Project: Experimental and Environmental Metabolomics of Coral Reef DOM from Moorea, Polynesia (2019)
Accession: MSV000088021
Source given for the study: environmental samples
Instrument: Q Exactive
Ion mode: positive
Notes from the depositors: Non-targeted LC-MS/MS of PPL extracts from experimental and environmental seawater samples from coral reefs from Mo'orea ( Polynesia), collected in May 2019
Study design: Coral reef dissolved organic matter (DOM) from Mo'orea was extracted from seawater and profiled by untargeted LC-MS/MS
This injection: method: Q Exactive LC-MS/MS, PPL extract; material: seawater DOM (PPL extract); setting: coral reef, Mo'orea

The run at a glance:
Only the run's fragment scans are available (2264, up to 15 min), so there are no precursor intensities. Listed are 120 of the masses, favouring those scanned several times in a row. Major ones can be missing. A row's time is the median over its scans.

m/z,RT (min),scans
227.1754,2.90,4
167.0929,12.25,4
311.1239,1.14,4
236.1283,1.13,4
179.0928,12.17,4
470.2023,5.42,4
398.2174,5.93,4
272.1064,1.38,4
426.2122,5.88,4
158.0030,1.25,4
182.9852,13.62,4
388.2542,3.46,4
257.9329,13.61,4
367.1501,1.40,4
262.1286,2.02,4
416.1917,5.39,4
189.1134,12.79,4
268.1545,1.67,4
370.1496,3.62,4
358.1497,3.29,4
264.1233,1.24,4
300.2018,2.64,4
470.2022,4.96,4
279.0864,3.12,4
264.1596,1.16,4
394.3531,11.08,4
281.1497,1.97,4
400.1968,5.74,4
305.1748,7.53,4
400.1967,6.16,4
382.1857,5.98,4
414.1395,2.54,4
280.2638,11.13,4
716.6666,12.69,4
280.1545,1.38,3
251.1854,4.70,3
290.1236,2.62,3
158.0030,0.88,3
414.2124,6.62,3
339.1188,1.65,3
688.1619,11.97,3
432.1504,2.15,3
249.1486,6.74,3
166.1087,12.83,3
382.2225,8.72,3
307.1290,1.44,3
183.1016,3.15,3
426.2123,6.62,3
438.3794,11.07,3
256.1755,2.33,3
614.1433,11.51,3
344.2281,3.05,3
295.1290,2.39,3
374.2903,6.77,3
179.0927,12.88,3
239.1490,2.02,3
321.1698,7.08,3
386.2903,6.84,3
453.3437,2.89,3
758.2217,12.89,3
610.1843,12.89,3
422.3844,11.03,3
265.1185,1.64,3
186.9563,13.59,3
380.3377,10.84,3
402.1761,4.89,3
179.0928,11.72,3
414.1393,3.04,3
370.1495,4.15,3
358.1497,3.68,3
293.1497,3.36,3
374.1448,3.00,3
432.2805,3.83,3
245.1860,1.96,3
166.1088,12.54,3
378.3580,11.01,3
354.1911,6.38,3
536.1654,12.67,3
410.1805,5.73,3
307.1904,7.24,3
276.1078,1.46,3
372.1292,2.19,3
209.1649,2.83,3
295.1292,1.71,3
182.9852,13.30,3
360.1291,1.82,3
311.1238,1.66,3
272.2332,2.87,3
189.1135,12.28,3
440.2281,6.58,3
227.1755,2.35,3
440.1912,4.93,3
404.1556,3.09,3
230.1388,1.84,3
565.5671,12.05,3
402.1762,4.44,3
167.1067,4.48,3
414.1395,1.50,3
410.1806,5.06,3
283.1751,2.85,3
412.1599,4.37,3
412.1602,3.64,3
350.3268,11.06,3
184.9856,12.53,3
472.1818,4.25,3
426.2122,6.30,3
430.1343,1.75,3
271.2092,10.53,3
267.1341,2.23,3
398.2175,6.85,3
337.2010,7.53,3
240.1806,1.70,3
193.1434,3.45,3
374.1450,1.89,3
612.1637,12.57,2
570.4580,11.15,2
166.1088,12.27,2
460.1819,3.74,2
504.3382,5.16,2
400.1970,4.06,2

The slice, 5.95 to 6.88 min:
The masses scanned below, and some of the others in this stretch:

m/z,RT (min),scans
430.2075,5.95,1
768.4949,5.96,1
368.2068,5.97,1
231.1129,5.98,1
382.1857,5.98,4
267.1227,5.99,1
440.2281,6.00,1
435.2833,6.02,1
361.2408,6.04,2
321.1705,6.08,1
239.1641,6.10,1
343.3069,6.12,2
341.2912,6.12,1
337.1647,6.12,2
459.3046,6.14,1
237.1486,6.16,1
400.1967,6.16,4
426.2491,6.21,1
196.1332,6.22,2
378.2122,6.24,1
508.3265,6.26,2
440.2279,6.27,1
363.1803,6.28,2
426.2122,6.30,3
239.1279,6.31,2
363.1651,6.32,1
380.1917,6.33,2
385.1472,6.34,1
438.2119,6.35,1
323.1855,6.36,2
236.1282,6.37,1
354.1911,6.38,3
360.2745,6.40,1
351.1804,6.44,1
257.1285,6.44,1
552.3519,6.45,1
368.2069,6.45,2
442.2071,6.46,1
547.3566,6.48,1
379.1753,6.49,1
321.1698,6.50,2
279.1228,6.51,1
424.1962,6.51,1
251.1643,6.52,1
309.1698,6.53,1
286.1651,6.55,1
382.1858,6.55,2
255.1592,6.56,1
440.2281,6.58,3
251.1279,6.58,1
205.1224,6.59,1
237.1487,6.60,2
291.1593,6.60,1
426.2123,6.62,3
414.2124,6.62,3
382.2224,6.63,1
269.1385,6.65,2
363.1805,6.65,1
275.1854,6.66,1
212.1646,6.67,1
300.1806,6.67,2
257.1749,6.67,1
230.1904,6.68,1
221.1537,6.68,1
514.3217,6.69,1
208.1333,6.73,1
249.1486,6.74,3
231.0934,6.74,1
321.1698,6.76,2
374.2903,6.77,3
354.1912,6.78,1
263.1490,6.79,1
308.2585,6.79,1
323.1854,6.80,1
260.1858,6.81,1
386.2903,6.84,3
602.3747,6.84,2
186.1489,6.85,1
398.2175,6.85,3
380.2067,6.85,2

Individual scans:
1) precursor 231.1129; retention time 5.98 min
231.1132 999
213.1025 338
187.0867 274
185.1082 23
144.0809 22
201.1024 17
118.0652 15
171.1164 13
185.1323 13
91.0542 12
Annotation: Likely formula C13H14N2O2 ([M+H]+, ion C13H15N2O2+). Confidence 0.72.
Peak assignments: 118.0652 = C8H8N+ | 144.0809 = C10H10N+ (loss of C3H5NO2) | 185.1082 = C12H13N2+ (loss of CH2O2) | 187.0867 = C11H11N2O+ (loss of C2H4O) | 201.1024 = C12H13N2O+ (loss of CH2O) | 213.1025 = C13H13N2O+ (loss of H2O) | 231.1132 = precursor

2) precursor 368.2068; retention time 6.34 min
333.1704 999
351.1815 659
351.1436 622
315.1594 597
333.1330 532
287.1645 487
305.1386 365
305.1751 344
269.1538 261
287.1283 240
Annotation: Likely formula C19H26O6 ([M+NH4]+, ion C19H30NO6+). Confidence 0.99.
Peak assignments: 269.1538 = C18H21O2+ | 287.1283 = C17H19O4+ | 287.1645 = C18H23O3+ | 305.1386 = C17H21O5+ | 305.1751 = C18H25O4+ (loss of CH5NO2) | 315.1594 = C19H23O4+ (loss of 2 H2O + NH3) | 333.1704 = C19H25O5+ (loss of H2O + NH3) | 351.1815 = C19H27O6+ (loss of NH3)

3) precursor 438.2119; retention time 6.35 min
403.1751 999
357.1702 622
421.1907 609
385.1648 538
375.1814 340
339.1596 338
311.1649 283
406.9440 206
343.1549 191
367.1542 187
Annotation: Likely formula C22H28O8 ([M+NH4]+, ion C22H32NO8+). Confidence 0.95.
Peak assignments: 311.1649 = C20H23O3+ | 339.1596 = C21H23O4+ | 343.1549 = C20H23O5+ | 357.1702 = C21H25O5+ | 367.1542 = C22H23O5+ | 375.1814 = C21H27O6+ (loss of CH5NO2) | 385.1648 = C22H25O6+ (loss of 2 H2O + NH3) | 403.1751 = C22H27O7+ (loss of H2O + NH3)

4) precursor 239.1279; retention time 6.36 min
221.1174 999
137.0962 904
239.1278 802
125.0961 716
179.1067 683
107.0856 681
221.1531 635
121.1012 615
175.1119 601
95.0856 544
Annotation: Likely formula C13H18O4 ([M+H]+, ion C13H19O4+). Confidence 0.93.
Peak assignments: 95.0856 = C7H11+ | 107.0856 = C8H11+ | 121.1012 = C9H13+ | 125.0961 = C8H13O+ | 137.0962 = C9H13O+ | 175.1119 = C12H15O+ (loss of CH2O2 + H2O) | 179.1067 = C11H15O2+ (loss of C2H4O2) | 221.1174 = C13H17O3+ (loss of H2O) | 239.1278 = precursor

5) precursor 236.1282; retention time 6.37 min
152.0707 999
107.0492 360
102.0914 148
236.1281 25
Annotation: Likely formula C13H17NO3 ([M+H]+, ion C13H18NO3+). Confidence 0.92.
Peak assignments: 102.0914 = C5H12NO+ | 107.0492 = C7H7O+ | 152.0707 = C8H10NO2+ (loss of C5H8O) | 236.1281 = precursor
Chance of each structure for C13H17NO3 [M+H]+: N-[2-(4-Hydroxyphenyl)-2-oxoethyl]-3-methylbutanamide, CC(C)CC(=O)NCC(=O)c1ccc(O)cc1: 0.15 | N-(oxolan-2-ylmethyl)-2-phenoxyacetamide, O=C(COc1ccccc1)NCC1CCCO1: 0.04 | not listed: 0.81

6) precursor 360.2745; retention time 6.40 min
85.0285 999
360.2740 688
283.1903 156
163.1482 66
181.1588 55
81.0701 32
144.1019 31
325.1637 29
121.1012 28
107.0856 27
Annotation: Level 3: CAR 12:0;O | C19H37NO5 | [M+H]+. The places of the oxygens and of any double bond are not determined.
Peak assignments: 85.0285 = C4H5O2+ | 163.1482 = C12H19+ | 181.1588 = C12H21O+ | 283.1903 = C16H27O4+ | 360.2740 = precursor

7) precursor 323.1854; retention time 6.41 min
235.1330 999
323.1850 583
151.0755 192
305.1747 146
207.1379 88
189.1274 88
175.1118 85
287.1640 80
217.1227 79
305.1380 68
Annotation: Composition C18H27O5+; not identified further. Confidence 1.00.
Peak assignments: 151.0755 = C9H11O2+ | 175.1118 = C12H15O+ | 189.1274 = C13H17O+ | 207.1379 = C13H19O2+ | 217.1227 = C14H17O2+ | 235.1330 = C14H19O3+ (loss of C4H8O2) | 287.1640 = C18H23O3+ (loss of 2 H2O) | 305.1747 = C18H25O4+ (loss of H2O) | 323.1850 = precursor

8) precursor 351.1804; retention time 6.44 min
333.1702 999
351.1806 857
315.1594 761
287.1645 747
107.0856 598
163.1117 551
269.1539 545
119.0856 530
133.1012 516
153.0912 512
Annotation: Appears at about the same time as scan 2, and the two masses fit one molecule, C19H26O6, as [M+NH4]+ there and [M+H]+ here. The ion is then C19H27O6+.
Peak assignments: 107.0856 = C8H11+ | 119.0856 = C9H11+ | 133.1012 = C10H13+ | 153.0912 = C9H13O2+ | 163.1117 = C11H15O+ | 269.1539 = C18H21O2+ | 287.1645 = C18H23O3+ (loss of CH2O2 + H2O) | 315.1594 = C19H23O4+ (loss of 2 H2O) | 333.1702 = C19H25O5+ (loss of H2O) | 351.1806 = precursor

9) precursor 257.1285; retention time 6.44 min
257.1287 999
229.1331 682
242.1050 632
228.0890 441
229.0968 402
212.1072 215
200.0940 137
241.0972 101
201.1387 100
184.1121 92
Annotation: Composition C15H17N2O2+; not identified further. Confidence 1.00.
Peak assignments: 184.1121 = C13H14N+ (loss of C2H3NO2) | 200.0940 = C12H12N2O+• | 201.1387 = C13H17N2+ (loss of C2O2) | 212.1072 = C14H14NO+ (loss of CH3NO) | 228.0890 = C13H12N2O2+• | 229.0968 = C13H13N2O2+ (loss of C2H4) | 229.1331 = C14H17N2O+ (loss of CO) | 241.0972 = C14H13N2O2+ (loss of CH4) | 242.1050 = C14H14N2O2+• | 257.1287 = precursor

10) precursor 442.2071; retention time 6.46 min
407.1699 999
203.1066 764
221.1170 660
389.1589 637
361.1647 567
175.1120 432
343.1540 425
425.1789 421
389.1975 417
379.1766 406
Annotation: Likely formula C21H28O9 ([M+NH4]+, ion C21H32NO9+). Confidence 0.98.
Peak assignments: 175.1120 = C12H15O+ | 203.1066 = C13H15O2+ | 221.1170 = C13H17O3+ | 343.1540 = C20H23O5+ | 361.1647 = C20H25O6+ | 379.1766 = C20H27O7+ (loss of CH5NO2) | 389.1589 = C21H25O7+ (loss of 2 H2O + NH3) | 407.1699 = C21H27O8+ (loss of H2O + NH3)

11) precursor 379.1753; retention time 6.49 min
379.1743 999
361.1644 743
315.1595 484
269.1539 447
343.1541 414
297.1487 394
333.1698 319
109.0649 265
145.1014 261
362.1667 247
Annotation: Composition C20H27O7+; not identified further. Confidence 1.00.
Peak assignments: 109.0649 = C7H9O+ | 145.1014 = C11H13+ | 269.1539 = C18H21O2+ | 297.1487 = C19H21O3+ | 315.1595 = C19H23O4+ (loss of CH2O2 + H2O) | 333.1698 = C19H25O5+ (loss of CH2O2) | 343.1541 = C20H23O5+ (loss of 2 H2O) | 361.1644 = C20H25O6+ (loss of H2O) | 379.1743 = precursor

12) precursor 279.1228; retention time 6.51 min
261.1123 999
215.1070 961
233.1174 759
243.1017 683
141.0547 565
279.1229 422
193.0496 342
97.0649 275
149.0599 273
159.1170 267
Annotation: Composition C15H19O5+; not identified further. Confidence 1.00.
Peak assignments: 97.0649 = C6H9O+ | 141.0547 = C7H9O3+ | 149.0599 = C9H9O2+ | 159.1170 = C12H15+ | 193.0496 = C10H9O4+ (loss of C5H10O) | 215.1070 = C14H15O2+ (loss of CH2O2 + H2O) | 233.1174 = C14H17O3+ (loss of CH2O2) | 243.1017 = C15H15O3+ (loss of 2 H2O) | 261.1123 = C15H17O4+ (loss of H2O) | 279.1229 = precursor

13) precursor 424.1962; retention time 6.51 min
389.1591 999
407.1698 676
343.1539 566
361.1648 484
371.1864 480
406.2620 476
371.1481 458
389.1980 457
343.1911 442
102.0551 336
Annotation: Composition C21H30NO8+; not identified further. Confidence 1.00.
Peak assignments: 343.1539 = C20H23O5+ | 361.1648 = C20H25O6+ (loss of CH5NO2) | 371.1481 = C21H23O6+ (loss of 2 H2O + NH3) | 389.1591 = C21H25O7+ (loss of H2O + NH3) | 407.1698 = C21H27O8+ (loss of NH3)

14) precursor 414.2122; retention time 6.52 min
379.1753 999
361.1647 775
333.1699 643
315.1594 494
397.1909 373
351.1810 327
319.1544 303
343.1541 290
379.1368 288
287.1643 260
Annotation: Likely formula C20H28O8 ([M+NH4]+, ion C20H32NO8+). Confidence 0.92.
Peak assignments: 287.1643 = C18H23O3+ | 315.1594 = C19H23O4+ | 319.1544 = C18H23O5+ | 333.1699 = C19H25O5+ | 343.1541 = C20H23O5+ | 351.1810 = C19H27O6+ (loss of CH5NO2) | 361.1647 = C20H25O6+ (loss of 2 H2O + NH3) | 379.1753 = C20H27O7+ (loss of H2O + NH3)

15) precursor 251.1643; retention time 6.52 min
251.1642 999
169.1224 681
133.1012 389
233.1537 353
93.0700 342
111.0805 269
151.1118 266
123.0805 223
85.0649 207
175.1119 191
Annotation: Composition C15H23O3+; not identified further. Confidence 1.00.
Peak assignments: 85.0649 = C5H9O+ | 93.0700 = C7H9+ | 111.0805 = C7H11O+ | 123.0805 = C8H11O+ | 133.1012 = C10H13+ | 151.1118 = C10H15O+ | 169.1224 = C10H17O2+ (loss of C5H6O) | 175.1119 = C12H15O+ (loss of C3H8O2) | 233.1537 = C15H21O2+ (loss of H2O) | 251.1642 = precursor

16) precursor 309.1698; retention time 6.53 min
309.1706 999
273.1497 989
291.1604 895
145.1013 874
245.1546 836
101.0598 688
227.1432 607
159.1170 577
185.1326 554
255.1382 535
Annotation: Likely formula C17H24O5 ([M+H]+, ion C17H25O5+). Confidence 0.89.
Peak assignments: 101.0598 = C5H9O2+ | 145.1013 = C11H13+ | 159.1170 = C12H15+ | 185.1326 = C14H17+ | 227.1432 = C16H19O+ | 245.1546 = C16H21O2+ (loss of CH2O2 + H2O) | 255.1382 = C17H19O2+ (loss of 3 H2O) | 273.1497 = C17H21O3+ (loss of 2 H2O) | 291.1604 = C17H23O4+ (loss of H2O) | 309.1706 = precursor

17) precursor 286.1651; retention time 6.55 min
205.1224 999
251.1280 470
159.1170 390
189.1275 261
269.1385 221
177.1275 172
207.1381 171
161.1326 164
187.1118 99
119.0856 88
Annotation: Likely formula C14H20O5 ([M+NH4]+, ion C14H24NO5+). Confidence 1.00.
Peak assignments: 119.0856 = C9H11+ | 159.1170 = C12H15+ | 161.1326 = C12H17+ | 177.1275 = C12H17O+ | 187.1118 = C13H15O+ | 189.1275 = C13H17O+ | 205.1224 = C13H17O2+ | 207.1381 = C13H19O2+ (loss of CH5NO3) | 251.1280 = C14H19O4+ (loss of H2O + NH3) | 269.1385 = C14H21O5+ (loss of NH3)

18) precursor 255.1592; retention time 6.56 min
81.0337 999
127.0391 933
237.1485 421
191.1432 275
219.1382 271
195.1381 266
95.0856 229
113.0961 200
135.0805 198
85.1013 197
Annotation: Composition C14H23O4+; not identified further. Confidence 1.00.
Peak assignments: 81.0337 = C5H5O+ | 85.1013 = C6H13+ | 95.0856 = C7H11+ | 113.0961 = C7H13O+ | 127.0391 = C6H7O3+ | 135.0805 = C9H11O+ | 191.1432 = C13H19O+ (loss of CH2O2 + H2O) | 195.1381 = C12H19O2+ (loss of C2H4O2) | 219.1382 = C14H19O2+ (loss of 2 H2O) | 237.1485 = C14H21O3+ (loss of H2O)

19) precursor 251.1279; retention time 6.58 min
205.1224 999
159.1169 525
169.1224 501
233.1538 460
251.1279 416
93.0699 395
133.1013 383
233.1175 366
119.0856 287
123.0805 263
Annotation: Appears at about the same time as scan 17, and the two masses fit one molecule, C14H20O5, as [M+NH4]+ there and [M+H-H2O]+ here. The ion is then C14H19O4+.
Peak assignments: 93.0699 = C7H9+ | 119.0856 = C9H11+ | 123.0805 = C8H11O+ | 133.1013 = C10H13+ | 159.1169 = C12H15+ (loss of C2H4O4) | 169.1224 = C10H17O2+ (loss of C4H2O2) | 205.1224 = C13H17O2+ (loss of CH2O2) | 233.1175 = C14H17O3+ (loss of H2O) | 251.1279 = precursor

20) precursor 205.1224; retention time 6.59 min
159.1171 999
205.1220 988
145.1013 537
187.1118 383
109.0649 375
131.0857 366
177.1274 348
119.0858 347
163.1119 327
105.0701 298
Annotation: Composition C13H17O2+; not identified further. Confidence 1.00.
Peak assignments: 105.0701 = C8H9+ | 109.0649 = C7H9O+ (loss of C6H8O) | 119.0858 = C9H11+ (loss of C4H6O2) | 131.0857 = C10H11+ (loss of C3H6O2) | 145.1013 = C11H13+ (loss of C2H4O2) | 159.1171 = C12H15+ (loss of CH2O2) | 163.1119 = C11H15O+ (loss of C2H2O) | 177.1274 = C12H17O+ (loss of CO) | 187.1118 = C13H15O+ (loss of H2O) | 205.1220 = precursor

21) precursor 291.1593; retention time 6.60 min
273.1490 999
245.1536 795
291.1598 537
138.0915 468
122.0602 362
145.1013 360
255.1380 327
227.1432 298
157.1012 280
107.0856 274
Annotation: Appears at about the same time as scan 16, and together they fit one molecule, C17H24O5, as [M+H]+ there and [M+H-H2O]+ here. So this ion is probably C17H23O4+.
Peak assignments: 107.0856 = C8H11+ | 145.1013 = C11H13+ | 157.1012 = C12H13+ | 227.1432 = C16H19O+ (loss of CH2O2 + H2O) | 245.1536 = C16H21O2+ (loss of CH2O2) | 255.1380 = C17H19O2+ (loss of 2 H2O) | 273.1490 = C17H21O3+ (loss of H2O) | 291.1598 = precursor

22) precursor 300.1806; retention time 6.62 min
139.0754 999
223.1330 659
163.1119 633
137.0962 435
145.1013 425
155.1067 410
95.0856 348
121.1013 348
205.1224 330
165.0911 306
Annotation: Likely formula C15H22O5 ([M+NH4]+, ion C15H26NO5+). Confidence 0.99.
Peak assignments: 95.0856 = C7H11+ | 121.1013 = C9H13+ | 137.0962 = C9H13O+ | 139.0754 = C8H11O2+ | 145.1013 = C11H13+ | 155.1067 = C9H15O2+ | 163.1119 = C11H15O+ | 165.0911 = C10H13O2+ | 205.1224 = C13H17O2+ | 223.1330 = C13H19O3+ (loss of C2H7NO2)

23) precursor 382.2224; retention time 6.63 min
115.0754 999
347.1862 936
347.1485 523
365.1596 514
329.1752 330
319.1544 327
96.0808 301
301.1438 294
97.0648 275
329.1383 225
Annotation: Composition C20H32NO6+; not identified further. Confidence 1.00.
Peak assignments: 97.0648 = C6H9O+ | 115.0754 = C6H11O2+ | 301.1438 = C18H21O4+ | 319.1544 = C18H23O5+ | 329.1752 = C20H25O4+ (loss of 2 H2O + NH3) | 347.1862 = C20H27O5+ (loss of H2O + NH3)

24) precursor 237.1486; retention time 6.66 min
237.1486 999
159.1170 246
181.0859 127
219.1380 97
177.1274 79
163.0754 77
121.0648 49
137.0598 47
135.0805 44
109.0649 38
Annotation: Likely formula C14H20O3 ([M+H]+, ion C14H21O3+). Confidence 0.90.
Peak assignments: 109.0649 = C7H9O+ | 121.0648 = C8H9O+ | 135.0805 = C9H11O+ | 137.0598 = C8H9O2+ | 159.1170 = C12H15+ (loss of C2H6O3) | 163.0754 = C10H11O2+ (loss of C4H10O) | 177.1274 = C12H17O+ (loss of C2H4O2) | 181.0859 = C10H13O3+ (loss of C4H8) | 219.1380 = C14H19O2+ (loss of H2O) | 237.1486 = precursor

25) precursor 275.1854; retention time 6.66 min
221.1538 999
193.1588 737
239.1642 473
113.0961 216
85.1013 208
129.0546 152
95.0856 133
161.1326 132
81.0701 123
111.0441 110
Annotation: Likely formula C14H26O5 ([M+H]+, ion C14H27O5+). Confidence 0.99.
Peak assignments: 81.0701 = C6H9+ | 85.1013 = C6H13+ | 95.0856 = C7H11+ | 111.0441 = C6H7O2+ | 113.0961 = C7H13O+ | 129.0546 = C6H9O3+ | 161.1326 = C12H17+ | 193.1588 = C13H21O+ | 221.1538 = C14H21O2+ (loss of 3 H2O) | 239.1642 = C14H23O3+ (loss of 2 H2O)

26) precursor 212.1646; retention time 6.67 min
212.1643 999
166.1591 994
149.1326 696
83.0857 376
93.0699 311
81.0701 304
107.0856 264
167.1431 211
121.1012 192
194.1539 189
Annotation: Composition C12H22NO2+; not identified further. Confidence 1.00.
Peak assignments: 81.0701 = C6H9+ | 83.0857 = C6H11+ | 93.0699 = C7H9+ | 107.0856 = C8H11+ | 121.1012 = C9H13+ (loss of C3H9NO2) | 149.1326 = C11H17+ (loss of CH5NO2) | 166.1591 = C11H20N+ (loss of CH2O2) | 167.1431 = C11H19O+ (loss of CH3NO) | 194.1539 = C12H20NO+ (loss of H2O) | 212.1643 = precursor

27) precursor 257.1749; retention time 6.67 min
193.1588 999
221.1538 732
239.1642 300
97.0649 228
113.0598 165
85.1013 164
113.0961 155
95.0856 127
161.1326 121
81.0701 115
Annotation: Appears at about the same time as scan 25, and together they fit one molecule, C14H26O5, as [M+H]+ there and [M+H-H2O]+ here. That would make the ion C14H25O4+.
Peak assignments: 81.0701 = C6H9+ | 85.1013 = C6H13+ | 95.0856 = C7H11+ | 97.0649 = C6H9O+ | 113.0598 = C6H9O2+ | 113.0961 = C7H13O+ | 161.1326 = C12H17+ | 193.1588 = C13H21O+ (loss of CH2O2 + H2O) | 221.1538 = C14H21O2+ (loss of 2 H2O) | 239.1642 = C14H23O3+ (loss of H2O)

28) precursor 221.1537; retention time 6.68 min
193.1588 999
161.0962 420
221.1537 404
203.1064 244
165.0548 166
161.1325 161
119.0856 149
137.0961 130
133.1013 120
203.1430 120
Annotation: Composition C14H21O2+; not identified further. Confidence 1.00.
Peak assignments: 119.0856 = C9H11+ | 133.1013 = C10H13+ (loss of C4H8O2) | 137.0961 = C9H13O+ (loss of C5H8O) | 161.0962 = C11H13O+ (loss of C3H8O) | 161.1325 = C12H17+ (loss of C2H4O2) | 193.1588 = C13H21O+ (loss of CO) | 203.1430 = C14H19O+ (loss of H2O) | 221.1537 = precursor

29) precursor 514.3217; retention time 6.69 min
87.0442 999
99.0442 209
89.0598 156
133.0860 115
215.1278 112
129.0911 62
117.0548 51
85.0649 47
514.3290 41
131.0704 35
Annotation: Likely formula C23H44O11 ([M+NH4]+, ion C23H48NO11+). Confidence 0.94.
Peak assignments: 85.0649 = C5H9O+ | 87.0442 = C4H7O2+ | 89.0598 = C4H9O2+ | 99.0442 = C5H7O2+ | 117.0548 = C5H9O3+ | 129.0911 = C7H13O2+ | 133.0860 = C6H13O3+ | 215.1278 = C11H19O4+

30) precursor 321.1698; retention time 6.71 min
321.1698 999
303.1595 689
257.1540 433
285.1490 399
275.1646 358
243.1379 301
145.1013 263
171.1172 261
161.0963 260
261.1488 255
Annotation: Composition C18H25O5+; not identified further. Confidence 1.00.
Peak assignments: 145.1013 = C11H13+ | 161.0963 = C11H13O+ | 171.1172 = C13H15+ | 243.1379 = C16H19O2+ (loss of C2H6O3) | 257.1540 = C17H21O2+ (loss of CH2O2 + H2O) | 261.1488 = C16H21O3+ (loss of C2H4O2) | 275.1646 = C17H23O3+ (loss of CH2O2) | 285.1490 = C18H21O3+ (loss of 2 H2O) | 303.1595 = C18H23O4+ (loss of H2O) | 321.1698 = precursor

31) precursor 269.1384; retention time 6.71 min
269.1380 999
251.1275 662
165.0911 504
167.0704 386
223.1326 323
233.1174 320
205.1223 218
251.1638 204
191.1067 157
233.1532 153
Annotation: Composition C14H21O5+; not identified further. Confidence 1.00.
Peak assignments: 165.0911 = C10H13O2+ | 167.0704 = C9H11O3+ | 191.1067 = C12H15O2+ (loss of C2H6O3) | 205.1223 = C13H17O2+ (loss of CH2O2 + H2O) | 223.1326 = C13H19O3+ (loss of CH2O2) | 233.1174 = C14H17O3+ (loss of 2 H2O) | 251.1275 = C14H19O4+ (loss of H2O) | 269.1380 = precursor

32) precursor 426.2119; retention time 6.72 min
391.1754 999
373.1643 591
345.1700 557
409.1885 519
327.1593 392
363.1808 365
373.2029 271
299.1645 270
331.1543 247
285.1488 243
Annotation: Likely formula C21H28O8 ([M+NH4]+, ion C21H32NO8+). Confidence 0.97.
Peak assignments: 285.1488 = C18H21O3+ | 299.1645 = C19H23O3+ | 327.1593 = C20H23O4+ | 331.1543 = C19H23O5+ | 345.1700 = C20H25O5+ | 363.1808 = C20H27O6+ (loss of CH5NO2) | 373.1643 = C21H25O6+ (loss of 2 H2O + NH3) | 391.1754 = C21H27O7+ (loss of H2O + NH3)

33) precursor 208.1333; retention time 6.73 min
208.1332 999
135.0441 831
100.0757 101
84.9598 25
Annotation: Composition C12H18NO2+; not identified further. Confidence 1.00.
Peak assignments: 100.0757 = C5H10NO+ | 135.0441 = C8H7O2+ (loss of C4H11N) | 208.1332 = precursor

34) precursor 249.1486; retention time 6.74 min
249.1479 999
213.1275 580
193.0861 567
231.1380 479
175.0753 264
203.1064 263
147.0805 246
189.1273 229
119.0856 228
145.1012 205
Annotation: Likely formula C15H20O3 ([M+H]+, ion C15H21O3+). Confidence 0.88.
Peak assignments: 119.0856 = C9H11+ | 145.1012 = C11H13+ | 147.0805 = C10H11O+ | 175.0753 = C11H11O2+ (loss of C4H10O) | 189.1273 = C13H17O+ (loss of C2H4O2) | 193.0861 = C11H13O3+ (loss of C4H8) | 203.1064 = C13H15O2+ (loss of C2H6O) | 213.1275 = C15H17O+ (loss of 2 H2O) | 231.1380 = C15H19O2+ (loss of H2O) | 249.1479 = precursor

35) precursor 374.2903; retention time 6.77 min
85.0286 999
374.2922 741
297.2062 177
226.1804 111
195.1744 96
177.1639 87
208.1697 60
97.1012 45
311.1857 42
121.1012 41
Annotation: [M+H]+ of CAR 13:0;O, C20H39NO5 (rule-based lipid annotation).
Peak assignments: 85.0286 = C4H5O2+ | 97.1012 = C7H13+ | 121.1012 = C9H13+ | 177.1639 = C13H21+ | 195.1744 = C13H23O+ | 226.1804 = C13H24NO2+ | 297.2062 = C17H29O4+ | 374.2922 = precursor

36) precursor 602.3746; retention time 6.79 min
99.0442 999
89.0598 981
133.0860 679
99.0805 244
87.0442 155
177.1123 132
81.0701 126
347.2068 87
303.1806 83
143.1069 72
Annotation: Likely formula C27H52O13 ([M+NH4]+, ion C27H56NO13+). Confidence 1.00.
Peak assignments: 81.0701 = C6H9+ | 87.0442 = C4H7O2+ | 89.0598 = C4H9O2+ | 99.0442 = C5H7O2+ | 99.0805 = C6H11O+ | 133.0860 = C6H13O3+ | 143.1069 = C8H15O2+ | 177.1123 = C8H17O4+ | 303.1806 = C15H27O6+

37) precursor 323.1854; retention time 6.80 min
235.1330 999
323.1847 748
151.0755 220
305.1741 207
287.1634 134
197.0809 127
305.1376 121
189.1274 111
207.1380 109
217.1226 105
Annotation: Composition C18H27O5+; not identified further. Confidence 1.00.
Peak assignments: 151.0755 = C9H11O2+ | 189.1274 = C13H17O+ | 197.0809 = C10H13O4+ | 207.1380 = C13H19O2+ | 217.1226 = C14H17O2+ | 235.1330 = C14H19O3+ (loss of C4H8O2) | 287.1634 = C18H23O3+ (loss of 2 H2O) | 305.1741 = C18H25O4+ (loss of H2O) | 323.1847 = precursor

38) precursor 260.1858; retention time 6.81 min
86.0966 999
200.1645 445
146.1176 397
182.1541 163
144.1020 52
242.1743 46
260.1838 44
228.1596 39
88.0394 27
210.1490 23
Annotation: Composition C13H26NO4+; not identified further. Confidence 1.00. Class: Carboxylic acids and derivatives.
Peak assignments: 86.0966 = C5H12N+ | 144.1020 = C7H14NO2+ | 146.1176 = C7H16NO2+ | 182.1541 = C11H20NO+ (loss of C2H6O3) | 200.1645 = C11H22NO2+ (loss of C2H4O2) | 242.1743 = C13H24NO3+ (loss of H2O) | 260.1838 = precursor

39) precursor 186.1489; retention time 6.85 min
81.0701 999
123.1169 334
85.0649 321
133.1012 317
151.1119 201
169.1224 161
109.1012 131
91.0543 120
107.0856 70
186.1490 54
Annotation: Composition C10H20NO2+; not identified further. Confidence 1.00.
Peak assignments: 81.0701 = C6H9+ | 85.0649 = C5H9O+ | 91.0543 = C7H7+ | 107.0856 = C8H11+ | 109.1012 = C8H13+ (loss of C2H7NO2) | 123.1169 = C9H15+ (loss of CH5NO2) | 133.1012 = C10H13+ (loss of 2 H2O + NH3) | 151.1119 = C10H15O+ (loss of H2O + NH3) | 169.1224 = C10H17O2+ (loss of NH3) | 186.1490 = precursor

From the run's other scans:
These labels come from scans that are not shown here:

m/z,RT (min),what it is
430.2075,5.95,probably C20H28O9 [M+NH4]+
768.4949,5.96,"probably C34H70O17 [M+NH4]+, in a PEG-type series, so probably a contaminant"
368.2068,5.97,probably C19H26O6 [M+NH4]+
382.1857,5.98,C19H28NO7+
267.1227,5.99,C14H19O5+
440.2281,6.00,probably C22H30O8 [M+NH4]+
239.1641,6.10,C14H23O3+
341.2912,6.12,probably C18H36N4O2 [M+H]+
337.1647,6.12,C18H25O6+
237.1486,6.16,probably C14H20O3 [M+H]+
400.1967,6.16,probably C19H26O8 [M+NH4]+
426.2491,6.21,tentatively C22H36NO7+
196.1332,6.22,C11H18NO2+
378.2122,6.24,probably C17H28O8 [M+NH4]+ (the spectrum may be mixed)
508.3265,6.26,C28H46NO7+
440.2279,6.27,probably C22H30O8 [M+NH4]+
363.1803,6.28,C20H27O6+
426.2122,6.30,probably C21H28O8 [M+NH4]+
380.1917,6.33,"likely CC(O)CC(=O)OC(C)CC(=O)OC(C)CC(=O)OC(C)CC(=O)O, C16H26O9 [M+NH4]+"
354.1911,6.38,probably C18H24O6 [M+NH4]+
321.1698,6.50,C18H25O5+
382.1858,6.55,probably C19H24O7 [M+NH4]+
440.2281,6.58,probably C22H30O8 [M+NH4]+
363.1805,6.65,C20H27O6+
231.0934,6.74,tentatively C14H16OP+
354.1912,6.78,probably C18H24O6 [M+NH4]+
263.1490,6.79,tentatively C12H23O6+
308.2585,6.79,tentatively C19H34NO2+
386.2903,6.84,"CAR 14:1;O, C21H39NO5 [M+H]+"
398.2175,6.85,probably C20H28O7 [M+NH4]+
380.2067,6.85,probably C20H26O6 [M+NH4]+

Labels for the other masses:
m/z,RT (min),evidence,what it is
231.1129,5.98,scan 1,probably C13H14N2O2 [M+H]+
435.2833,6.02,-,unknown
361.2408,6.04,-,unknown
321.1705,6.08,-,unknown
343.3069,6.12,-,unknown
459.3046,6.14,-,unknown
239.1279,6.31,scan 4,probably C13H18O4 [M+H]+
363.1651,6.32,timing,probably [M+H]+ of the molecule that gives 380.1917 (C16H26O9)
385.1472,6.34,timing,probably [M+Na]+ of the molecule that gives 380.1917 (C16H26O9)
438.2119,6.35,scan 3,probably C22H28O8 [M+NH4]+
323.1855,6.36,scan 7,C18H27O5+
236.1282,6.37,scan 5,probably C13H17NO3 [M+H]+
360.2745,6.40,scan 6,"CAR 12:0;O, C19H37NO5 [M+H]+"
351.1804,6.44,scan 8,probably C19H26O6 [M+H]+
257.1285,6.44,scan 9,C15H17N2O2+
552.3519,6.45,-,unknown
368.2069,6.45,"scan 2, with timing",probably [M+NH4]+ of the molecule that gives 351.1804 (C19H26O6)
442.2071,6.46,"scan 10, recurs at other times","probably C21H28O9 [M+NH4]+ (perhaps background, or a peak's tail)"
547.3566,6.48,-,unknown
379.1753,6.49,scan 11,C20H27O7+
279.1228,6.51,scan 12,C15H19O5+
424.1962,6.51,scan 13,C21H30NO8+
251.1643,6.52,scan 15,C15H23O3+
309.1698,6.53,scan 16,probably C17H24O5 [M+H]+
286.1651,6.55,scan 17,probably C14H20O5 [M+NH4]+
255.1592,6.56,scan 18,C14H23O4+
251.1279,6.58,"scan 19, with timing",probably [M+H-H2O]+ of the molecule that gives 286.1651 (C14H20O5)
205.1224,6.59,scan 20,C13H17O2+
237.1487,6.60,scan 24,probably C14H20O3 [M+H]+
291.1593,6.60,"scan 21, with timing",probably [M+H-H2O]+ of the molecule that gives 309.1698 (C17H24O5)
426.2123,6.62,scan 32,probably C21H28O8 [M+NH4]+
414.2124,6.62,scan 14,probably C20H28O8 [M+NH4]+
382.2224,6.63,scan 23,C20H32NO6+
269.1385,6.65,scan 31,C14H21O5+
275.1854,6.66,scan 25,probably C14H26O5 [M+H]+
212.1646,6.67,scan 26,C12H22NO2+
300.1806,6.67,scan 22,probably C15H22O5 [M+NH4]+
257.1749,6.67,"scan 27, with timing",probably [M+H-H2O]+ of the molecule that gives 275.1854 (C14H26O5)
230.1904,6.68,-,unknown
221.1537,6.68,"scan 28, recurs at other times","C14H21O2+ (perhaps background, or a peak's tail)"
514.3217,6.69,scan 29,probably C23H44O11 [M+NH4]+
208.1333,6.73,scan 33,C12H18NO2+
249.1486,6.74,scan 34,probably C15H20O3 [M+H]+
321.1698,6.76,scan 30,C18H25O5+
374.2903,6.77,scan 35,"CAR 13:0;O, C20H39NO5 [M+H]+"
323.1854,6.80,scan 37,C18H27O5+
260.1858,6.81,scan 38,C13H26NO4+
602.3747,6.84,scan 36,probably C27H52O13 [M+NH4]+
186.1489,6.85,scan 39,C10H20NO2+

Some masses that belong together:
- At 6.33 min, 3 masses probably come from one molecule, likely CC(O)CC(=O)OC(C)CC(=O)OC(C)CC(=O)OC(C)CC(=O)O (C16H26O9): 380.1917 [M+NH4]+, 363.1651 [M+H]+ and 385.1472 [M+Na]+.
- At 6.44 min, 2 masses probably come from one molecule, C19H26O6: 351.1804 [M+H]+ and 368.2069 [M+NH4]+.
- At 6.53 min, 2 masses probably come from one molecule, C17H24O5: 309.1698 [M+H]+ and 291.1593 [M+H-H2O]+.
- At 6.55 min, 2 masses probably come from one molecule, C14H20O5: 286.1651 [M+NH4]+ and 251.1279 [M+H-H2O]+.
- At 6.66 min, 2 masses probably come from one molecule, C14H26O5: 275.1854 [M+H]+ and 257.1749 [M+H-H2O]+.